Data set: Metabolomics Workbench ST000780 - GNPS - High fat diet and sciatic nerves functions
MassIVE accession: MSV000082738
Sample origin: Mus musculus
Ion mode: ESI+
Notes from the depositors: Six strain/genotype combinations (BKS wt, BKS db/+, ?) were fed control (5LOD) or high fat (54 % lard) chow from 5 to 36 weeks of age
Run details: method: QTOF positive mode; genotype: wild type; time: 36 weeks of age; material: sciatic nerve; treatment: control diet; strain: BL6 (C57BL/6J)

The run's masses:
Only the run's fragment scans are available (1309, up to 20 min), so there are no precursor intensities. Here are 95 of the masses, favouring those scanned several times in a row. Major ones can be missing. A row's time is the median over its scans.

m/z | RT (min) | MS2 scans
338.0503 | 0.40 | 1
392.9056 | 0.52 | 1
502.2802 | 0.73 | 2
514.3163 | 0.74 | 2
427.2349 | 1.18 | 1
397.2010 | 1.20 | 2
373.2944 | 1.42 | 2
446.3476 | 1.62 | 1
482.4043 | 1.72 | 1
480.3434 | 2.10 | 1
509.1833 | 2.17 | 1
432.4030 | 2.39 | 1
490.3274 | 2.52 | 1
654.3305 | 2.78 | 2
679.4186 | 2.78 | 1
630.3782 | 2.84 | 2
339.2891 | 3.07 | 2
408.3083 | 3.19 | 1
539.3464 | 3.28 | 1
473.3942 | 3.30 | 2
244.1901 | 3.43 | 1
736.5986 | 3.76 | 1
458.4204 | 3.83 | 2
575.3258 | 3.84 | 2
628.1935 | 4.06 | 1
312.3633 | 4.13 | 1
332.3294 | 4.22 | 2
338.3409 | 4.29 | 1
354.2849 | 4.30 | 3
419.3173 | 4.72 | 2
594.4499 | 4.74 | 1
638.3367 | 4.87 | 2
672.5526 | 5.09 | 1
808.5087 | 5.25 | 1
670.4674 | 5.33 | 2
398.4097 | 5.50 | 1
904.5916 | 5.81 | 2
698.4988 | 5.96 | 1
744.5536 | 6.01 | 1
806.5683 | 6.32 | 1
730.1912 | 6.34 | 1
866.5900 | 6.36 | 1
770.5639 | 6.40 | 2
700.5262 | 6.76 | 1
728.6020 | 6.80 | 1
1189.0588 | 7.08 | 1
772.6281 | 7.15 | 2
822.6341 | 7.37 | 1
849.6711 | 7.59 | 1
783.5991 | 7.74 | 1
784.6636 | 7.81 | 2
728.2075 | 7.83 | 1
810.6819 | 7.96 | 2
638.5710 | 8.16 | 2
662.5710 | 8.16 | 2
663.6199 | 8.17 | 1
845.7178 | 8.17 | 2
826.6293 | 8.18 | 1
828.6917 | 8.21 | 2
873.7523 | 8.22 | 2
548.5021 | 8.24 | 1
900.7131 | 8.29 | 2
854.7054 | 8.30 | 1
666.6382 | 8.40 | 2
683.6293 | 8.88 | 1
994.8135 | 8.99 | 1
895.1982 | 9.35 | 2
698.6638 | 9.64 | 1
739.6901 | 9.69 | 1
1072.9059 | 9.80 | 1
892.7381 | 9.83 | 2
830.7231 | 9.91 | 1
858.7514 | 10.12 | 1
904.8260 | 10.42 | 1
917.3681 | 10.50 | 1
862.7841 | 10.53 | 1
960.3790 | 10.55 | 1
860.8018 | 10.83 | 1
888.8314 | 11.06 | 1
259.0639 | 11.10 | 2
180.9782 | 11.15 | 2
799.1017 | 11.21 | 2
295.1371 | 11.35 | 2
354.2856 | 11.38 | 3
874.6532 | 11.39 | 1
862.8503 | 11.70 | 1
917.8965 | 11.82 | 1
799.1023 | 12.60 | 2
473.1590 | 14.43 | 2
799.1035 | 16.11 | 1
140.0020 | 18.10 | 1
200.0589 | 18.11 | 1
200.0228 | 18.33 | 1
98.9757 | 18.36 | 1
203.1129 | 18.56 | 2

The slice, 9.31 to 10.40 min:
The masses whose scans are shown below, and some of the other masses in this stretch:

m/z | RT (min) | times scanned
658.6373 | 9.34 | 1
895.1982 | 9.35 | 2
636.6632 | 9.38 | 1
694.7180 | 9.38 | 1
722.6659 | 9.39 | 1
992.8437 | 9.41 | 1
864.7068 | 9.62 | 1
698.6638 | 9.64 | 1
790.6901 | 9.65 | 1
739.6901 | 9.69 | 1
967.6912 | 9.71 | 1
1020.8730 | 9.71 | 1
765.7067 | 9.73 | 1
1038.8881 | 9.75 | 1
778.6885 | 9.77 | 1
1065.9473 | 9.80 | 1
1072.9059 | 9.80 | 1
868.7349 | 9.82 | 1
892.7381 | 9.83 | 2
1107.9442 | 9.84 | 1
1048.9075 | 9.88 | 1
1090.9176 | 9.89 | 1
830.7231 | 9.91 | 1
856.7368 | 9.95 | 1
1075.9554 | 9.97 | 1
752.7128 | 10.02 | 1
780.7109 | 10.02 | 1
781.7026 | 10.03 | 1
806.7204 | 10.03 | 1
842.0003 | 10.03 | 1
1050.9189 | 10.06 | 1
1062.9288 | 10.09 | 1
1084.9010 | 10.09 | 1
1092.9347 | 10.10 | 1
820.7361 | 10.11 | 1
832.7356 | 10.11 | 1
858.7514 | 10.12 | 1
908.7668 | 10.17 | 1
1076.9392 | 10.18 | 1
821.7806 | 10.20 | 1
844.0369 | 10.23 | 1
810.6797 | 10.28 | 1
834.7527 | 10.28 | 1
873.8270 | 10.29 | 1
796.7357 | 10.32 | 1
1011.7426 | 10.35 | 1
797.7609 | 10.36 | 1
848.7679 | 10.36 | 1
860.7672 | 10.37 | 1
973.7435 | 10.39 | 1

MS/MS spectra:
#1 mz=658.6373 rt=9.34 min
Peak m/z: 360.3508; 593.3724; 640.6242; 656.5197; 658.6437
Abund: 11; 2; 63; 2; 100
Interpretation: Formula candidates: C40H84NO5+ 0.54. If right, neutral C40H83NO5, [M+H]+. If C40H84NO5+: fragments: 640.6242 C40H82NO4+, 360.3508 C21H46NO3+. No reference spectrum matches.

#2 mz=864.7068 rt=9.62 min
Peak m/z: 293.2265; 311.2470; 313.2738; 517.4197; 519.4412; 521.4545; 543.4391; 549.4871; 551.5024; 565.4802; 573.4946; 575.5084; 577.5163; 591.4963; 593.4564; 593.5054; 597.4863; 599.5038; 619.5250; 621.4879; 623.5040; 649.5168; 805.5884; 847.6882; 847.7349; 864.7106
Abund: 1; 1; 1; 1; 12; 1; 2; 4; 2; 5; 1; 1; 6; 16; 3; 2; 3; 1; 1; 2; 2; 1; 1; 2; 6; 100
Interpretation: triacylglycerol; TG 52:8; C55H90O6; [M+NH4]+.
Peaks:
- m/z 519.4412 C33H59O4+
- m/z 521.4545 C33H61O4+
- m/z 543.4391 C35H59O4+
- m/z 549.4871 C35H65O4+
- m/z 551.5024 C35H67O4+
- m/z 565.4802 C35H65O5+
- m/z 591.4963 C37H67O5+
- m/z 593.4564 C39H61O4+
- m/z 593.5054 C36H67NO5+•
- m/z 597.4863 C39H65O4+
- m/z 599.5038 C39H67O4+
- m/z 621.4879 C41H65O4+
- m/z 623.5040 C41H67O4+
- m/z 847.6882 C55H91O6+ (NH3 lost)
- m/z 864.7106 precursor

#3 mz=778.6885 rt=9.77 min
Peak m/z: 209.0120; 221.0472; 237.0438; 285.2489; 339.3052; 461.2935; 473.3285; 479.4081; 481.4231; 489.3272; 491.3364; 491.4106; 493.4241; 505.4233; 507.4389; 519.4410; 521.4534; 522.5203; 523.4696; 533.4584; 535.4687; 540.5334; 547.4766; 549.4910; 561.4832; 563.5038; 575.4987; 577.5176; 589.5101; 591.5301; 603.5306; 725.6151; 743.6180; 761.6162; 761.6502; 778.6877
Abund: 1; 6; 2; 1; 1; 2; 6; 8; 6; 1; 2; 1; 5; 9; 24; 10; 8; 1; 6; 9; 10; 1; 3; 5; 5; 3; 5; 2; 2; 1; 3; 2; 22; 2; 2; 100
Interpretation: Composition C48H92NO6+; not identified further.
Peaks:
- m/z 479.4081 C30H55O4+
- m/z 481.4231 C30H57O4+
- m/z 491.4106 C31H55O4+
- m/z 493.4241 C31H57O4+
- m/z 505.4233 C32H57O4+
- m/z 507.4389 C32H59O4+
- m/z 519.4410 C33H59O4+
- m/z 533.4584 C34H61O4+
- m/z 547.4766 C35H63O4+
- m/z 549.4910 C35H65O4+
- m/z 563.5038 C36H67O4+
- m/z 577.5176 C37H69O4+
- m/z 778.6877 precursor

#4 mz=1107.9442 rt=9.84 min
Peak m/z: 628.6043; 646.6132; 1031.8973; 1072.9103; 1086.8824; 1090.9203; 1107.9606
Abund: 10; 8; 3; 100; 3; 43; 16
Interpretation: Composition C66H127N2O10+; not identified further. Another ion of the same compound would help confirm this.
Peaks:
- m/z 628.6043 C42H78NO2+
- m/z 646.6132 C42H80NO3+
- m/z 1072.9103 C66H122NO9+ (H2O + NH3 lost)
- m/z 1090.9203 C66H124NO10+ (NH3 lost)
- m/z 1107.9606 precursor

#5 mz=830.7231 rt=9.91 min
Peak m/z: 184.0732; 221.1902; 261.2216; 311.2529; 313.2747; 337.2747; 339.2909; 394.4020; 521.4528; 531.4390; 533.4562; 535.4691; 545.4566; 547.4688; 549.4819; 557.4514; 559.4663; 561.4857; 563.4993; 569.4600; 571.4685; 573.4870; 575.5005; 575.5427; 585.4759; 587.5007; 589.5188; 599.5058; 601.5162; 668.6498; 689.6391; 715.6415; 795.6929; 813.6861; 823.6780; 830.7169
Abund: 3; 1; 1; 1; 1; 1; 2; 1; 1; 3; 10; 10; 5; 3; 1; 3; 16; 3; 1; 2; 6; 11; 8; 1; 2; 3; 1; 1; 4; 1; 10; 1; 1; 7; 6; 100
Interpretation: Level 4: C52H96NO6+.
Peaks:
- m/z 261.2216 C18H29O+
- m/z 337.2747 C21H37O3+
- m/z 339.2909 C21H39O3+
- m/z 531.4390 C34H59O4+
- m/z 533.4562 C34H61O4+
- m/z 545.4566 C35H61O4+
- m/z 561.4857 C36H65O4+
- m/z 573.4870 C37H65O4+
- m/z 585.4759 C37H63NO4+•
- m/z 587.5007 C38H67O4+
- m/z 589.5188 C38H69O4+
- m/z 599.5058 C39H67O4+
- m/z 715.6415 C50H83O2+
- m/z 795.6929 C52H91O5+ (H2O + NH3 lost)
- m/z 830.7169 precursor

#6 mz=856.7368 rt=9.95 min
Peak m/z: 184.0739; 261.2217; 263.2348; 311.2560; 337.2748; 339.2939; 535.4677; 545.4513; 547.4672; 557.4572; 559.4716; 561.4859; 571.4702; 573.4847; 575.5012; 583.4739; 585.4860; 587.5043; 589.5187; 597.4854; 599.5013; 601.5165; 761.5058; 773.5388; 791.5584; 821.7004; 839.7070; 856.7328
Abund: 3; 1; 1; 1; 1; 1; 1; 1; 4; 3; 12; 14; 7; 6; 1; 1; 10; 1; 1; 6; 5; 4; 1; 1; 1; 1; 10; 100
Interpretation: Precursor ion composition C54H98NO6+; no structure assigned.
Peaks:
- m/z 261.2217 C18H29O+
- m/z 337.2748 C21H37O3+
- m/z 557.4572 C36H61O4+
- m/z 559.4716 C36H63O4+
- m/z 561.4859 C36H65O4+
- m/z 571.4702 C37H63O4+
- m/z 575.5012 C37H67O4+
- m/z 583.4739 C38H63O4+
- m/z 585.4860 C38H65O4+
- m/z 587.5043 C38H67O4+
- m/z 597.4854 C39H65O4+
- m/z 599.5013 C39H67O4+
- m/z 601.5165 C39H69O4+
- m/z 821.7004 C54H93O5+ (H2O + NH3 lost)
- m/z 856.7328 precursor

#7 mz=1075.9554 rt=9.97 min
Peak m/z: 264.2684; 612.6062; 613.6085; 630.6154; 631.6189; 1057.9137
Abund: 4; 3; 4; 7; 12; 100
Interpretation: Best ion formula, uncertain: C66H127N2O8+. Some main peaks are unassigned, so the spectrum may be mixed.

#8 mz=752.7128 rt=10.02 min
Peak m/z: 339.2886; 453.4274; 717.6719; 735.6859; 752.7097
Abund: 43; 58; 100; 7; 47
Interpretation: Level 3: DG 18:1_26:0 | C47H90O5 | [M+NH4]+.
Peaks:
- m/z 339.2886 C21H39O3+
- m/z 735.6859 C47H91O5+ (NH3 lost)
- m/z 752.7097 precursor

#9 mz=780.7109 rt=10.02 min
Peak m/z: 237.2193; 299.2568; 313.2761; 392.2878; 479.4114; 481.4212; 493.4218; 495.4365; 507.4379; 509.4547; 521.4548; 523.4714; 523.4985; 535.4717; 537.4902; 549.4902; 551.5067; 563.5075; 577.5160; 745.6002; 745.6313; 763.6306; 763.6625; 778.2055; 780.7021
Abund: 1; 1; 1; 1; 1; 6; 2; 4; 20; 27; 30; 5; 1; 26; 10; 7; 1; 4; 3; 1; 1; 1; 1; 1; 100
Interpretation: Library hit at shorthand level: TG 45:1 | C48H90O6 | [M+NH4]+. Belongs to triacylglycerol.
Peaks:
- m/z 299.2568 C18H35O3+
- m/z 509.4547 C32H61O4+
- m/z 521.4548 C33H61O4+
- m/z 523.4714 C33H63O4+
- m/z 535.4717 C34H63O4+
- m/z 537.4902 C34H65O4+
- m/z 549.4902 C35H65O4+
- m/z 563.5075 C36H67O4+
- m/z 780.7021 precursor

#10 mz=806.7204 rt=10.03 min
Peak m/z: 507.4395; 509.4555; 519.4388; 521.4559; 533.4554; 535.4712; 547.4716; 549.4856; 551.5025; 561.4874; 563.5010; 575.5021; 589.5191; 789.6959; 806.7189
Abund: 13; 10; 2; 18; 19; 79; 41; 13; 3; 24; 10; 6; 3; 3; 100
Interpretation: [M+NH4]+ of TG 47:2, C50H92O6 (rule-based lipid annotation).
Peaks:
- m/z 507.4395 C32H59O4+
- m/z 509.4555 C32H61O4+
- m/z 521.4559 C33H61O4+
- m/z 533.4554 C34H61O4+
- m/z 535.4712 C34H63O4+
- m/z 547.4716 C35H63O4+
- m/z 549.4856 C35H65O4+
- m/z 561.4874 C36H65O4+
- m/z 563.5010 C36H67O4+
- m/z 575.5021 C37H67O4+
- m/z 789.6959 C50H93O6+ (NH3 lost)
- m/z 806.7189 precursor

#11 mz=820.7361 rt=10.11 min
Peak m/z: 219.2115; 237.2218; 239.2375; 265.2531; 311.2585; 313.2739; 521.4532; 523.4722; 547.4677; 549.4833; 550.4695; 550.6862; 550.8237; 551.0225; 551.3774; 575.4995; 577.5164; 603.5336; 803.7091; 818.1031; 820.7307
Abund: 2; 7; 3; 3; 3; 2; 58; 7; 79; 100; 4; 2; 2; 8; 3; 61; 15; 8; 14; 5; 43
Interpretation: triacylglycerol; TG 48:2; C51H94O6; [M+NH4]+. Sum composition; the individual chains are not resolved.
Peaks:
- m/z 237.2218 C16H29O+
- m/z 523.4722 C33H63O4+
- m/z 577.5164 C37H69O4+
- m/z 603.5336 C39H71O4+
- m/z 803.7091 C51H95O6+ (NH3 lost)

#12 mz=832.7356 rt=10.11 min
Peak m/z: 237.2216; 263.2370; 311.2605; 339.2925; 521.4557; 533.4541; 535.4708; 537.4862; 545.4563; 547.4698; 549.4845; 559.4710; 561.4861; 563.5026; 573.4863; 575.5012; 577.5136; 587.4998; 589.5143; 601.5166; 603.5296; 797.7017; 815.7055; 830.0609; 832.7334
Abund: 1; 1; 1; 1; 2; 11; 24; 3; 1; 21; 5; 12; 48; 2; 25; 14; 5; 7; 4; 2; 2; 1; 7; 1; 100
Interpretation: Lipid: TG 49:3 (C52H94O6, [M+NH4]+).
Peaks:
- m/z 533.4541 C34H61O4+
- m/z 535.4708 C34H63O4+
- m/z 537.4862 C34H65O4+
- m/z 547.4698 C35H63O4+
- m/z 559.4710 C36H63O4+
- m/z 561.4861 C36H65O4+
- m/z 563.5026 C36H67O4+
- m/z 573.4863 C37H65O4+
- m/z 575.5012 C37H67O4+
- m/z 832.7334 precursor

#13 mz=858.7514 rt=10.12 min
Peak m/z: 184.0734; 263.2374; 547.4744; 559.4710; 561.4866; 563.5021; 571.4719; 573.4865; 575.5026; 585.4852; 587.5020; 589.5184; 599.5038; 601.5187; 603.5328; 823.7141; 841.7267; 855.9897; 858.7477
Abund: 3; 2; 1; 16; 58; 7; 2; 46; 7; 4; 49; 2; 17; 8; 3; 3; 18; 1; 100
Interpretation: triacylglycerol; TG 51:4; C54H96O6; [M+NH4]+.
Peaks:
- m/z 559.4710 C36H63O4+
- m/z 561.4866 C36H65O4+
- m/z 563.5021 C36H67O4+
- m/z 573.4865 C37H65O4+
- m/z 575.5026 C37H67O4+
- m/z 585.4852 C38H65O4+
- m/z 587.5020 C38H67O4+
- m/z 599.5038 C39H67O4+
- m/z 601.5187 C39H69O4+
- m/z 603.5328 C39H71O4+
- m/z 823.7141 C54H95O5+ (H2O + NH3 lost)
- m/z 841.7267 C54H97O6+ (NH3 lost)
- m/z 858.7477 precursor

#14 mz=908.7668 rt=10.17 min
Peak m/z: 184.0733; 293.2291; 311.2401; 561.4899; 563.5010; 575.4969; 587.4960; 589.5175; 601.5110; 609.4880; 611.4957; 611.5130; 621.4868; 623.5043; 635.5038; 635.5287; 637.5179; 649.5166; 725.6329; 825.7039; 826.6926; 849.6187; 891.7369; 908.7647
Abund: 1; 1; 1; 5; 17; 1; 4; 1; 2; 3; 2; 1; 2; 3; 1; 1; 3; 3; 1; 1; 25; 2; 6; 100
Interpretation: Precursor ion composition C58H102NO6+; no structure assigned.
Peaks:
- m/z 561.4899 C36H65O4+
- m/z 563.5010 C36H67O4+
- m/z 587.4960 C37H65NO4+•
- m/z 589.5175 C38H69O4+
- m/z 609.4880 C40H65O4+
- m/z 621.4868 C41H65O4+
- m/z 623.5043 C41H67O4+
- m/z 637.5179 C42H69O4+
- m/z 649.5166 C43H69O4+
- m/z 825.7039 C53H93O6+ (C5H9N lost)
- m/z 826.6926 C52H92NO6+ (C6H10 lost)
- m/z 908.7647 precursor

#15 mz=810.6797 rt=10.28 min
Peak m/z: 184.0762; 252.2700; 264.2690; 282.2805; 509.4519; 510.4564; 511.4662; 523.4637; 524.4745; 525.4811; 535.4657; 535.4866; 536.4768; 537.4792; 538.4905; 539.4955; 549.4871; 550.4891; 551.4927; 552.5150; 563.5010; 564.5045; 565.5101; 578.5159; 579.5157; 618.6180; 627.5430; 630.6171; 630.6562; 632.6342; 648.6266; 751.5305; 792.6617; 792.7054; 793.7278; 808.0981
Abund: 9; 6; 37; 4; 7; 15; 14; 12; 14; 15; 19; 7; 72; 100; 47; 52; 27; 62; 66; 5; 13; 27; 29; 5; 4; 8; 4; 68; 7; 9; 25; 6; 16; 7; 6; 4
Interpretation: The fragments point to hexosylceramide: HexCer 18:1;O2/24:1, C48H91NO8, [M+H]+.
Peaks:
- m/z 252.2700 C17H34N+
- m/z 264.2690 C18H34N+
- m/z 510.4564 C31H60NO4+
- m/z 549.4871 C35H65O4+
- m/z 563.5010 C36H67O4+
- m/z 578.5159 C36H68NO4+
- m/z 618.6180 C41H80NO2+
- m/z 630.6171 C42H80NO2+
- m/z 630.6562 C43H84NO+
- m/z 632.6342 C42H82NO2+
- m/z 648.6266 C42H82NO3+

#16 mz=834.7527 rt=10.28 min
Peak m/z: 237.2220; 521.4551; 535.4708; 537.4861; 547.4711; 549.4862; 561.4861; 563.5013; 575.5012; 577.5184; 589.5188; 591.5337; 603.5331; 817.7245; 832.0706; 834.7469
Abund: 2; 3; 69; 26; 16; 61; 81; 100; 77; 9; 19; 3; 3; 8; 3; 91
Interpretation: [M+NH4]+ of TG 49:2, C52H96O6 (rule-based lipid annotation). Sum composition; the individual chains are not resolved.
Peaks:
- m/z 535.4708 C34H63O4+
- m/z 537.4861 C34H65O4+
- m/z 547.4711 C35H63O4+
- m/z 549.4862 C35H65O4+
- m/z 561.4861 C36H65O4+
- m/z 563.5013 C36H67O4+
- m/z 575.5012 C37H67O4+
- m/z 577.5184 C37H69O4+
- m/z 589.5188 C38H69O4+
- m/z 817.7245 C52H97O6+ (NH3 lost)
- m/z 834.7469 precursor

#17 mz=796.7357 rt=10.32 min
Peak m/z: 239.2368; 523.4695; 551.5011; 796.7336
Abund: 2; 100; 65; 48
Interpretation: [M+NH4]+ of TG 46:0, C49H94O6 (rule-based lipid annotation).
Peaks:
- m/z 551.5011 C35H67O4+
- m/z 796.7336 precursor

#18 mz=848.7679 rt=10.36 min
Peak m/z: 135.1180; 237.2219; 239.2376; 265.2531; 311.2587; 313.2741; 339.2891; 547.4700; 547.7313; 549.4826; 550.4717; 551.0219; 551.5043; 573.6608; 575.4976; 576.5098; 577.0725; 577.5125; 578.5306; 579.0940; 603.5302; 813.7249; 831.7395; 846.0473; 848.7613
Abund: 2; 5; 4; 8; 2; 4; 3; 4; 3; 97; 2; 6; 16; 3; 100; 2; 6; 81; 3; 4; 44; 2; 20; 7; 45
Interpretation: [M+NH4]+ of TG 50:2, C53H98O6 (rule-based lipid annotation). Sum composition; the individual chains are not resolved.
Peaks:
- m/z 237.2219 C16H29O+
- m/z 239.2376 C16H31O+
- m/z 265.2531 C18H33O+
- m/z 313.2741 C19H37O3+
- m/z 547.4700 C35H63O4+
- m/z 551.5043 C35H67O4+

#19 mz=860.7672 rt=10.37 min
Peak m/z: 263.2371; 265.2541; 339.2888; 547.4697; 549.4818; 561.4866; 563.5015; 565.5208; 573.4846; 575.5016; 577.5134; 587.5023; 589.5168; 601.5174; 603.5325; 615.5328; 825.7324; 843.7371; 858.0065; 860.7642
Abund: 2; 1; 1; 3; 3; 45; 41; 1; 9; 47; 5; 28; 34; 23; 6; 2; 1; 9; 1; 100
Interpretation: triacylglycerol; TG 51:3; C54H98O6; [M+NH4]+.
Peaks:
- m/z 547.4697 C35H63O4+
- m/z 561.4866 C36H65O4+
- m/z 563.5015 C36H67O4+
- m/z 575.5016 C37H67O4+
- m/z 587.5023 C38H67O4+
- m/z 589.5168 C38H69O4+
- m/z 601.5174 C39H69O4+
- m/z 603.5325 C39H71O4+
- m/z 860.7642 precursor

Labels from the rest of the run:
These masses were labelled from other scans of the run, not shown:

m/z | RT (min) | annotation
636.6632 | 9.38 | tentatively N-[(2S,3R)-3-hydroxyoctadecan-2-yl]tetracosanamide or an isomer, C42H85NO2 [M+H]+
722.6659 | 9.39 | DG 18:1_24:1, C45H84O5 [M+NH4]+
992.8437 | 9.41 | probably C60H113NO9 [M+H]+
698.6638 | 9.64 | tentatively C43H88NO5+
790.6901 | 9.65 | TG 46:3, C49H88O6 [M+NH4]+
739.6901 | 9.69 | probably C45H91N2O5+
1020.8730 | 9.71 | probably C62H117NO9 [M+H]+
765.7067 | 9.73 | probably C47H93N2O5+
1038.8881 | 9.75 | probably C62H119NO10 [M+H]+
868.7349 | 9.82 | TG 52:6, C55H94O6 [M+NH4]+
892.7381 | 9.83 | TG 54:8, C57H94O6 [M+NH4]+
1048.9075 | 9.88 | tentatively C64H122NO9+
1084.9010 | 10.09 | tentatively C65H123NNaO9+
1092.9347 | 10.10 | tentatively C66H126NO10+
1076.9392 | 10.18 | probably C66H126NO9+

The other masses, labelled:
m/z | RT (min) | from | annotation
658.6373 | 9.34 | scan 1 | unknown
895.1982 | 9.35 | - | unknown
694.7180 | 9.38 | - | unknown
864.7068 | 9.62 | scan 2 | TG 52:8, C55H90O6 [M+NH4]+
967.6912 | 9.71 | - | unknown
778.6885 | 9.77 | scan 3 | C48H92NO6+
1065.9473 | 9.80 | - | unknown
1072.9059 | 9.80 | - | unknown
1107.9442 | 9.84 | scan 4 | probably C66H127N2O10+
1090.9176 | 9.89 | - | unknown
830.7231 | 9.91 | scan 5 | C52H96NO6+
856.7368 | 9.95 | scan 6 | C54H98NO6+
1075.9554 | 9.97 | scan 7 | tentatively C66H127N2O8+ (the spectrum may be mixed)
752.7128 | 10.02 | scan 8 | DG 18:1_26:0, C47H90O5 [M+NH4]+
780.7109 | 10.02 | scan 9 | putatively TG 45:1, C48H90O6 [M+NH4]+
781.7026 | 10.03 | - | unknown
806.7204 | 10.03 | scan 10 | TG 47:2, C50H92O6 [M+NH4]+
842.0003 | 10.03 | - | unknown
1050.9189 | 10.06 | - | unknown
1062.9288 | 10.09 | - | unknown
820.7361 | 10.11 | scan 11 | TG 48:2, C51H94O6 [M+NH4]+
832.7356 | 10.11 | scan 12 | TG 49:3, C52H94O6 [M+NH4]+
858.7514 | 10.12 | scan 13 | TG 51:4, C54H96O6 [M+NH4]+
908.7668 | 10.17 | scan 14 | C58H102NO6+
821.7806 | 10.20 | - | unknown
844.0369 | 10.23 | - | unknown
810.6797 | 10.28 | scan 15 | HexCer 18:1;O2/24:1, C48H91NO8 [M+H]+
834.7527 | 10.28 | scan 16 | TG 49:2, C52H96O6 [M+NH4]+
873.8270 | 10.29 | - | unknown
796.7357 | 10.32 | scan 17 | TG 46:0, C49H94O6 [M+NH4]+
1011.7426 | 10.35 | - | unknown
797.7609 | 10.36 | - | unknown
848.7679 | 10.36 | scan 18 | TG 50:2, C53H98O6 [M+NH4]+
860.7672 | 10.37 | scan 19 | TG 51:3, C54H98O6 [M+NH4]+
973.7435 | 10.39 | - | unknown